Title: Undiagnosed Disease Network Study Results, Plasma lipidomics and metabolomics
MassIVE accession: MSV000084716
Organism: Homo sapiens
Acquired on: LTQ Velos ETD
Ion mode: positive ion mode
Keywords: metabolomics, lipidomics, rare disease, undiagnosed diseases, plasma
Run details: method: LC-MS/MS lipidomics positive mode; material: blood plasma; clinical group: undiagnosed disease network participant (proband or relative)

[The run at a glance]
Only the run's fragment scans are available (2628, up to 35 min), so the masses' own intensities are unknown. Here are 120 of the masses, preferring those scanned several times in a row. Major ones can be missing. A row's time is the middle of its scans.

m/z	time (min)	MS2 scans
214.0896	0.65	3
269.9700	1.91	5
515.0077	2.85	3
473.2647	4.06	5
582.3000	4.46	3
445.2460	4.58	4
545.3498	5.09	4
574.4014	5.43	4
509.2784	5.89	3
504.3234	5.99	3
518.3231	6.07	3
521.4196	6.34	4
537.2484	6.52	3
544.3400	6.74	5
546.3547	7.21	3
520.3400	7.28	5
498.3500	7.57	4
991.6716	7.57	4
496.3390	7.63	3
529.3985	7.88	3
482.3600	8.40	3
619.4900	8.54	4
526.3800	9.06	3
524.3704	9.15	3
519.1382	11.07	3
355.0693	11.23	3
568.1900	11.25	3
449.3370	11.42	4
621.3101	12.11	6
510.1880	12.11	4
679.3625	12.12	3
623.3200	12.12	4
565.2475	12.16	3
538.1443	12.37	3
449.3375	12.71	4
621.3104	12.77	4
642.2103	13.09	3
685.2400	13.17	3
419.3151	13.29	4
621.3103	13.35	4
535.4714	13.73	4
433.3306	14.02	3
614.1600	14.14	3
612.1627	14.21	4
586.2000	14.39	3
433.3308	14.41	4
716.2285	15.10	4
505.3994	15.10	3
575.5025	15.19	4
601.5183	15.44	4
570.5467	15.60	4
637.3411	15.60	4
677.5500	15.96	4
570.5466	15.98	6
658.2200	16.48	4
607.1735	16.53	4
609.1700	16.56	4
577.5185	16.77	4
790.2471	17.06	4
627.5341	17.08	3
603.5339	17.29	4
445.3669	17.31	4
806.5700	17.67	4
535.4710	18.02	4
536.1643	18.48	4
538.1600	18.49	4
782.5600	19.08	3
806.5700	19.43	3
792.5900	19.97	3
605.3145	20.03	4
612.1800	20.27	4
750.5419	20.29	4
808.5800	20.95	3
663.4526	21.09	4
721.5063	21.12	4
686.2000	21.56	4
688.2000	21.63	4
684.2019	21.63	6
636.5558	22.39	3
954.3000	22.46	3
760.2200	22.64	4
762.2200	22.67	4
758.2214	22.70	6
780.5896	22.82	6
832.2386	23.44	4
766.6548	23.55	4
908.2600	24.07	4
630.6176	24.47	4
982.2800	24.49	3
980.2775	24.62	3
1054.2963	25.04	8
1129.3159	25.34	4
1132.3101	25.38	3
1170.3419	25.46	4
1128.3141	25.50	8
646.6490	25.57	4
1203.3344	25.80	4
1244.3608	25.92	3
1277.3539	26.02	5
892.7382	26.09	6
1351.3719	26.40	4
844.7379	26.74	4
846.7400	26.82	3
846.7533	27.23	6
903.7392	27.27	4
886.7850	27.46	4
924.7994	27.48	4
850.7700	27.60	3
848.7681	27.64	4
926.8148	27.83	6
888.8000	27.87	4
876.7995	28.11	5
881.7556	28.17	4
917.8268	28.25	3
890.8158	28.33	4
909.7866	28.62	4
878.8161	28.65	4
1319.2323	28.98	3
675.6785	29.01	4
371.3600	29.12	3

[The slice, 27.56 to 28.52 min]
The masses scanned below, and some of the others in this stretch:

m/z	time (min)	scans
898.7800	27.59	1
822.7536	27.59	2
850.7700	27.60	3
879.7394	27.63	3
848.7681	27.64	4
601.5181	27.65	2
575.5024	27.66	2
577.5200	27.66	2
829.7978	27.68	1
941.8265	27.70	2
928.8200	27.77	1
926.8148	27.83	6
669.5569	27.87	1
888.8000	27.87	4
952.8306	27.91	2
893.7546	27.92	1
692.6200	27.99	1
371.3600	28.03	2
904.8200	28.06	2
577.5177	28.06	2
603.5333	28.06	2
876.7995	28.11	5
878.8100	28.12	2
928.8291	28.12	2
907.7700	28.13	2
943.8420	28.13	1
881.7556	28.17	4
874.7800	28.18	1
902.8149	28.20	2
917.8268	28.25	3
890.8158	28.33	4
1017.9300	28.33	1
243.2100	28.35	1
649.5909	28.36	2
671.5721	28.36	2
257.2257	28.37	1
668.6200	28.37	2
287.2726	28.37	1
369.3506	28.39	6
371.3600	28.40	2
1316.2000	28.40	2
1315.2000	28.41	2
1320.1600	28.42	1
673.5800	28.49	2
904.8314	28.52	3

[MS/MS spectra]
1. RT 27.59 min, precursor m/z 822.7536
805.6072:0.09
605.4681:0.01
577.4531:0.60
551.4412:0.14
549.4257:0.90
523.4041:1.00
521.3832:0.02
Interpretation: Composition C51H100NO6+; not identified further. A better scan would help confirm this. Some main peaks are unassigned, so the spectrum may be mixed.

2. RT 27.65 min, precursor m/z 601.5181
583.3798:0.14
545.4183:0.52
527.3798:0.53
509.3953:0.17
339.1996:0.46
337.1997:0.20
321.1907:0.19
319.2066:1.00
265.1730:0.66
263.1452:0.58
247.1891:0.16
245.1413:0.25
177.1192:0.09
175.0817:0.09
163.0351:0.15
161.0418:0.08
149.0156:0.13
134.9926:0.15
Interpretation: Best ion formula, uncertain: C39H69O4+. A better scan would help confirm this. Some main peaks are unassigned, so the spectrum may be mixed.

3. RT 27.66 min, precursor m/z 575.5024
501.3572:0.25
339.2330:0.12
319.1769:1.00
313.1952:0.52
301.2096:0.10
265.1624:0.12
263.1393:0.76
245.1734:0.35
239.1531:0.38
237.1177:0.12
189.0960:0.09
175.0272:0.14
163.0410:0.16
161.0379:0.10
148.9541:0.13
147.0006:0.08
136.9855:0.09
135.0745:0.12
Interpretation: Composition C37H67O4+; not identified further. A better scan would help confirm this. Some main peaks are unassigned, so the spectrum may be mixed.

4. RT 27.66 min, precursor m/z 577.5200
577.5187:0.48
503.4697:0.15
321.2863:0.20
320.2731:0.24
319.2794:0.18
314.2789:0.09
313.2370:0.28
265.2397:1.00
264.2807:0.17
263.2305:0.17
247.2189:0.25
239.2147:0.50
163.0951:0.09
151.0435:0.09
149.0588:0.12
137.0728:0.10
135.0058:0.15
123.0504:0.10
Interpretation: Composition C37H69O4+; not identified further. A better scan would help confirm this. Some main peaks are unassigned, so the spectrum may be mixed.

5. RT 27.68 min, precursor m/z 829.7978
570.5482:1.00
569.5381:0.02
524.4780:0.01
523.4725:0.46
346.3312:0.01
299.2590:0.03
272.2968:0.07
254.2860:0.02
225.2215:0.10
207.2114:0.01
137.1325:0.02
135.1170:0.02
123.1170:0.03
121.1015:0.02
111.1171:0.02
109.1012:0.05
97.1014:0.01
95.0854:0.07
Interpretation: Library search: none. Formula: undetermined. Low-mass fragments fit 109.1012 C8H13+, 95.0854 C7H11+.

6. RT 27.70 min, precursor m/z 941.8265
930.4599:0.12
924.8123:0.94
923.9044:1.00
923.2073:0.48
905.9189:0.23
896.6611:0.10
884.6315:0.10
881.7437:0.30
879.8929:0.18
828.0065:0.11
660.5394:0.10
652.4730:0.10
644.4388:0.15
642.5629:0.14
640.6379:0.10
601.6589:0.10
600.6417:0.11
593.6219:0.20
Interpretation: Best ion formula, uncertain: C59H109N2O6+. Another ion of the same compound would help confirm this.

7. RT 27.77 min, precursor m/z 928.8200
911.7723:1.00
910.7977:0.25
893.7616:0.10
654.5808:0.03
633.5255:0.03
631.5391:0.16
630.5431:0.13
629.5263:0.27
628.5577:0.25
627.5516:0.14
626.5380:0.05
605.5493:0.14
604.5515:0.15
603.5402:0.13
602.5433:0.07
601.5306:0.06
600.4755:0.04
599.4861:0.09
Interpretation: Best ion formula, uncertain: C59H108NO6+. What was isolated is the M+2 isotope of that ion.

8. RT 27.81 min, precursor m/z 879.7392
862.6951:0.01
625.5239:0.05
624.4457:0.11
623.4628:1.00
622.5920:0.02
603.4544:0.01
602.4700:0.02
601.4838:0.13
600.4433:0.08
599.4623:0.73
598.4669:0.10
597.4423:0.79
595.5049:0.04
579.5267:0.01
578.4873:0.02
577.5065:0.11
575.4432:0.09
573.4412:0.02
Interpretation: Composition C55H100NaO6+; not identified further. A better scan would help confirm this.

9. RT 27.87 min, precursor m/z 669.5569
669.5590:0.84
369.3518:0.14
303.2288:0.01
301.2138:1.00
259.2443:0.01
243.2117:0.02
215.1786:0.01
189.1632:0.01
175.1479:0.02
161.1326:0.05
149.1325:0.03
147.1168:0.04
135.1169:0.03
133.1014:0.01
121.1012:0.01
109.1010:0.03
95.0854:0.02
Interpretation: A weak lead: CE 18:3, C45H74O2, [M+Na]+.
Peaks: 147.1168 = C11H15+; 161.1326 = C12H17+; 301.2138 = C18H30NaO2+; 369.3518 = C27H45+; 669.5590 = precursor

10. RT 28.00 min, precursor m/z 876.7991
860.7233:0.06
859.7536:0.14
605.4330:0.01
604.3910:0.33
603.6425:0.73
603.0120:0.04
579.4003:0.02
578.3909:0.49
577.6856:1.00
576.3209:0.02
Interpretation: Best ion formula, uncertain: C55H106NO6+.

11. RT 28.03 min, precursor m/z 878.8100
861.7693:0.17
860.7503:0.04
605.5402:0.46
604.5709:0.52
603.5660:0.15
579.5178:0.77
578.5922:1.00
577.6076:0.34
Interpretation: Best ion formula, uncertain: C55H106NO6+. What was isolated is the M+2 isotope of that ion.

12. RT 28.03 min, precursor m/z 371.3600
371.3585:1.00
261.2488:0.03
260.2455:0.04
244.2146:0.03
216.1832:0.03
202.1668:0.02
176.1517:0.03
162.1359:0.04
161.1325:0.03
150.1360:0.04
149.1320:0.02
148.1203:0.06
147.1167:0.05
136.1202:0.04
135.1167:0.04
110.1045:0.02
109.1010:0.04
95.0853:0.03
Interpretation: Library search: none. Formula: undetermined. Low-mass fragments fit 161.1325 C12H17+, 149.1320 C11H17+, 147.1167 C11H15+, 135.1167 C10H15+, 109.1010 C8H13+, 95.0853 C7H11+.

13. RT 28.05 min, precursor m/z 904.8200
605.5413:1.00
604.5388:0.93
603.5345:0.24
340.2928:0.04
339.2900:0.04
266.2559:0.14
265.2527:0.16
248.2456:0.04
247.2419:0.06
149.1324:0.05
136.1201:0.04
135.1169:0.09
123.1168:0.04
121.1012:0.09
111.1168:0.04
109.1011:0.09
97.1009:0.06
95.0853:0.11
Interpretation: Composition C57H108NO6+; not identified further. What was isolated is the M+2 isotope of that ion.

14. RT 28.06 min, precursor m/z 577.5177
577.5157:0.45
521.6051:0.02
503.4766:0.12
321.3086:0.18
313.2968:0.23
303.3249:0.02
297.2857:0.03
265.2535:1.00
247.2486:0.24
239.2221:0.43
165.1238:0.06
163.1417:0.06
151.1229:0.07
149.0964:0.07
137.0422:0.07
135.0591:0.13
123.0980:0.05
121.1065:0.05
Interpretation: Best ion formula, uncertain: C37H69O4+. A better scan would help confirm this.

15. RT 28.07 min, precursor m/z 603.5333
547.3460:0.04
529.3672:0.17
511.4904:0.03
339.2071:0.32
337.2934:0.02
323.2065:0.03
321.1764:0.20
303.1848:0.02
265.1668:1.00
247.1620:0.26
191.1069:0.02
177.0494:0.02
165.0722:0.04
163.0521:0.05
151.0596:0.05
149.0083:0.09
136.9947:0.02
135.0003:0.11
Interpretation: Best ion formula, uncertain: C39H71O4+. A better scan would help confirm this. Some main peaks are unassigned, so the spectrum may be mixed.

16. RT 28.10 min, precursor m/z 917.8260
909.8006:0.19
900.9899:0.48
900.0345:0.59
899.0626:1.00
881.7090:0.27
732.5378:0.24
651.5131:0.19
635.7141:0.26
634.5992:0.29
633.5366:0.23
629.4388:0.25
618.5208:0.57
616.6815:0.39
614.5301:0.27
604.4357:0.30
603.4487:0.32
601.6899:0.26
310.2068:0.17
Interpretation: Best ion formula, uncertain: C57H109N2O6+. Another ion of the same compound would help confirm this. Some main peaks are unassigned, so the spectrum may be mixed.

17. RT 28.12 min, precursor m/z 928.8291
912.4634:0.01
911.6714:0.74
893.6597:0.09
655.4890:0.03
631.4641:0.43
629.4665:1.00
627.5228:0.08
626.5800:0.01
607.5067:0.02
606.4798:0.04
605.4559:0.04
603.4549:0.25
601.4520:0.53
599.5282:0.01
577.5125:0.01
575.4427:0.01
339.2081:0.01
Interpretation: Composition C59H110NO6+; not identified further. A better scan would help confirm this. Some main peaks are unassigned, so the spectrum may be mixed.

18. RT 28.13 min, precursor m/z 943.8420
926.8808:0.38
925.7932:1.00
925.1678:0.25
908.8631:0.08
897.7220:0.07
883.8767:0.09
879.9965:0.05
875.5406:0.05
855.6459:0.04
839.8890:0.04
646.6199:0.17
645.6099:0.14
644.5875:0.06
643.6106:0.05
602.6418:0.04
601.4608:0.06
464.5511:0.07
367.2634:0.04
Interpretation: Composition C59H111N2O6+; not identified further. Another ion of the same compound would help confirm this. Some main peaks are unassigned, so the spectrum may be mixed.

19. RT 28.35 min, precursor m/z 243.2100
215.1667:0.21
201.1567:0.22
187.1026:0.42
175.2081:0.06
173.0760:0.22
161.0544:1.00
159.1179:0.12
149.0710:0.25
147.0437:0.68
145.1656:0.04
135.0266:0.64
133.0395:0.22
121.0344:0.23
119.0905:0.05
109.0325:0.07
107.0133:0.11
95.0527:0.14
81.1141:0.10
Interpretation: Composition C18H27+; not identified further. A better scan would help confirm this. Some main peaks are unassigned, so the spectrum may be mixed.

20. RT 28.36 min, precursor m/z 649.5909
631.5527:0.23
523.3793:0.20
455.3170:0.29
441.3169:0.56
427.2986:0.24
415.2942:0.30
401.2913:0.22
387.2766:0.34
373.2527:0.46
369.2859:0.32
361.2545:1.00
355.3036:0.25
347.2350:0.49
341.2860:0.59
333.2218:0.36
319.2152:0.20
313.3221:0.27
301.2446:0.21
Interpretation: Best ion formula, uncertain: C45H77O2+. A better scan would help confirm this. Some main peaks are unassigned, so the spectrum may be mixed.

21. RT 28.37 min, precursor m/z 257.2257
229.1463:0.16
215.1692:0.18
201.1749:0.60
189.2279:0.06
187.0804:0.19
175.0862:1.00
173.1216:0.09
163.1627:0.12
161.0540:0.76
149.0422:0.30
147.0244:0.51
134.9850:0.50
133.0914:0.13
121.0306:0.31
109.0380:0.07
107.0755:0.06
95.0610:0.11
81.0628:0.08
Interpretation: Composition C19H29+; not identified further. A better scan would help confirm this. Some main peaks are unassigned, so the spectrum may be mixed.

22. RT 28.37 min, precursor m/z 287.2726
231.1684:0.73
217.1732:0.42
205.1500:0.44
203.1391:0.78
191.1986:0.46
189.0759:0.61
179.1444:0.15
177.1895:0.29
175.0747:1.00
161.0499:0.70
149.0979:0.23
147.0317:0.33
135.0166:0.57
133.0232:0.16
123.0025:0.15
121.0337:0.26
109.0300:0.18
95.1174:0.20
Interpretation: Composition C21H35+; not identified further. A better scan would help confirm this. Some main peaks are unassigned, so the spectrum may be mixed.

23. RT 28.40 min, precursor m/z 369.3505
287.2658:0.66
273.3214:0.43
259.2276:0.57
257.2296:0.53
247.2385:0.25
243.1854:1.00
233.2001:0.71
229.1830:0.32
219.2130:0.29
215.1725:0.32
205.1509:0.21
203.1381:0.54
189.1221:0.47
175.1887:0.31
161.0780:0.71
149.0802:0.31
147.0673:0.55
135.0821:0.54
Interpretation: Best ion formula, uncertain: C27H45+. A better scan would help confirm this. Some main peaks are unassigned, so the spectrum may be mixed.

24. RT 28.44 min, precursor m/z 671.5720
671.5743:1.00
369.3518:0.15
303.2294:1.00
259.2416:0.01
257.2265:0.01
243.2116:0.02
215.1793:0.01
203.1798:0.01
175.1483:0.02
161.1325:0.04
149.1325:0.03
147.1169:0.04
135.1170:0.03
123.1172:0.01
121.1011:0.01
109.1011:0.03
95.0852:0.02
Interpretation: Tentative: CE 18:2 (C45H76O2, [M+Na]+).
Peaks: 121.1011 = C9H13+; 161.1325 = C12H17+; 259.2416 = C19H31+; 303.2294 = C18H32NaO2+; 369.3518 = C27H45+; 671.5743 = precursor

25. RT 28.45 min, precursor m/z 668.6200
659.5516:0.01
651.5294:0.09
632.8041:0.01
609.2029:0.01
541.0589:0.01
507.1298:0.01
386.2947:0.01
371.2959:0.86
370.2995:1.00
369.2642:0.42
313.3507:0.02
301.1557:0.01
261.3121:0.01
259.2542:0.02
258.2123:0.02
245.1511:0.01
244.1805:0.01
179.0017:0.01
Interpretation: Best ion formula, uncertain: C41H82NO5+. A better scan would help confirm this. Some main peaks are unassigned, so the spectrum may be mixed.

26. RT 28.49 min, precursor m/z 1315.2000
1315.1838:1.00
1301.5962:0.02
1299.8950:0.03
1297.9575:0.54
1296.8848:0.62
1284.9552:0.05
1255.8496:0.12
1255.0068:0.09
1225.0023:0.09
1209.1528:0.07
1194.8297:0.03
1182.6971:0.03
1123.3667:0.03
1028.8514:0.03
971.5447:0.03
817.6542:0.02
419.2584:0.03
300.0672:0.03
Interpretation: Best ion formula, uncertain: C90H156NO4+. Another ion of the same compound would help confirm this.

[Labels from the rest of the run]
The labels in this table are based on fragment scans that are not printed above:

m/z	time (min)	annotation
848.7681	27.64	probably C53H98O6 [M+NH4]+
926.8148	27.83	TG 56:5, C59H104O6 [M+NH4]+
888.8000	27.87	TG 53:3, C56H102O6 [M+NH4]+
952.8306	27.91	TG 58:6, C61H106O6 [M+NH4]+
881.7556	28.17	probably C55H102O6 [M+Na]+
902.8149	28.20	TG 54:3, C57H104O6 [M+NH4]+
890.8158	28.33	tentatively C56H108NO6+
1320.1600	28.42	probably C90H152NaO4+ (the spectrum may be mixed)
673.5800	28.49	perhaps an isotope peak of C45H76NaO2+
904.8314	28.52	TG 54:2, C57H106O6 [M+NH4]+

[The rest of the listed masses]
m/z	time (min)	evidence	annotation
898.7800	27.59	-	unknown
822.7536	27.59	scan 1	probably C51H100NO6+ (the spectrum may be mixed)
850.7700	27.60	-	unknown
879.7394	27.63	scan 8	probably C55H100NaO6+
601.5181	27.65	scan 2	tentatively C39H69O4+ (the spectrum may be mixed)
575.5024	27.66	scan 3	probably C37H67O4+ (the spectrum may be mixed)
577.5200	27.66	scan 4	probably C37H69O4+ (the spectrum may be mixed)
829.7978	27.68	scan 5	unknown
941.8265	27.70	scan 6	tentatively C59H109N2O6+
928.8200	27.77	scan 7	perhaps an isotope peak of C59H108NO6+
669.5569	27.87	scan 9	tentatively CE 18:3, C45H74O2 [M+Na]+
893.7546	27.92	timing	probably [M+Na]+ of the molecule that gives 888.8000 (TG 53:3)
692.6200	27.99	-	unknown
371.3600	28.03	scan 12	unknown
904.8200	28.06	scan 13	perhaps an isotope peak of C57H108NO6+
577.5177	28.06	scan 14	tentatively C37H69O4+
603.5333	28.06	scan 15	tentatively C39H71O4+ (the spectrum may be mixed)
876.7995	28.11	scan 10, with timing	probably [M+NH4]+ of the molecule that gives 881.7556 (C55H102O6)
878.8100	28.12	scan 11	perhaps an isotope peak of C55H106NO6+
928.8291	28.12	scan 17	probably C59H110NO6+ (the spectrum may be mixed)
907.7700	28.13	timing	probably [M+Na]+ of the molecule that gives 902.8149 (TG 54:3)
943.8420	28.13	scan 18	probably C59H111N2O6+ (the spectrum may be mixed)
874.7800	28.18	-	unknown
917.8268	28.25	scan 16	tentatively C57H109N2O6+ (the spectrum may be mixed)
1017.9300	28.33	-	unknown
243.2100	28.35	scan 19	probably C18H27+ (the spectrum may be mixed)
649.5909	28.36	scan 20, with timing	probably [M+H]+ of the molecule that gives 671.5721 (tentatively CE 18:2 or an isomer)
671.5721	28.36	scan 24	tentatively CE 18:2 or an isomer, C45H76O2 [M+Na]+
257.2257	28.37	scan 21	probably C19H29+ (the spectrum may be mixed)
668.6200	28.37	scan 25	tentatively C41H82NO5+ (the spectrum may be mixed)
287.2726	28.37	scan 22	probably C21H35+ (the spectrum may be mixed)
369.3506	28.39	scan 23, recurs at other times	tentatively C27H45+ (the spectrum may be mixed) (perhaps background, or a peak's tail)
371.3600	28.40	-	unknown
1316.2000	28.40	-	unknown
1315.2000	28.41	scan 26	tentatively C90H156NO4+

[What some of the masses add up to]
- At 27.87 min, 2 masses probably come from one molecule, TG 53:3 (C56H102O6): 888.8000 [M+NH4]+ and 893.7546 [M+Na]+.
- At 28.17 min, 2 masses probably come from one molecule, C55H102O6: 881.7556 [M+Na]+ and 876.7995 [M+NH4]+.
- At 28.20 min, 2 masses probably come from one molecule, TG 54:3 (C57H104O6): 902.8149 [M+NH4]+ and 907.7700 [M+Na]+.
- At 28.36 min, 2 masses probably come from one molecule, tentatively CE 18:2 or an isomer (C45H76O2): 671.5721 [M+Na]+ and 649.5909 [M+H]+.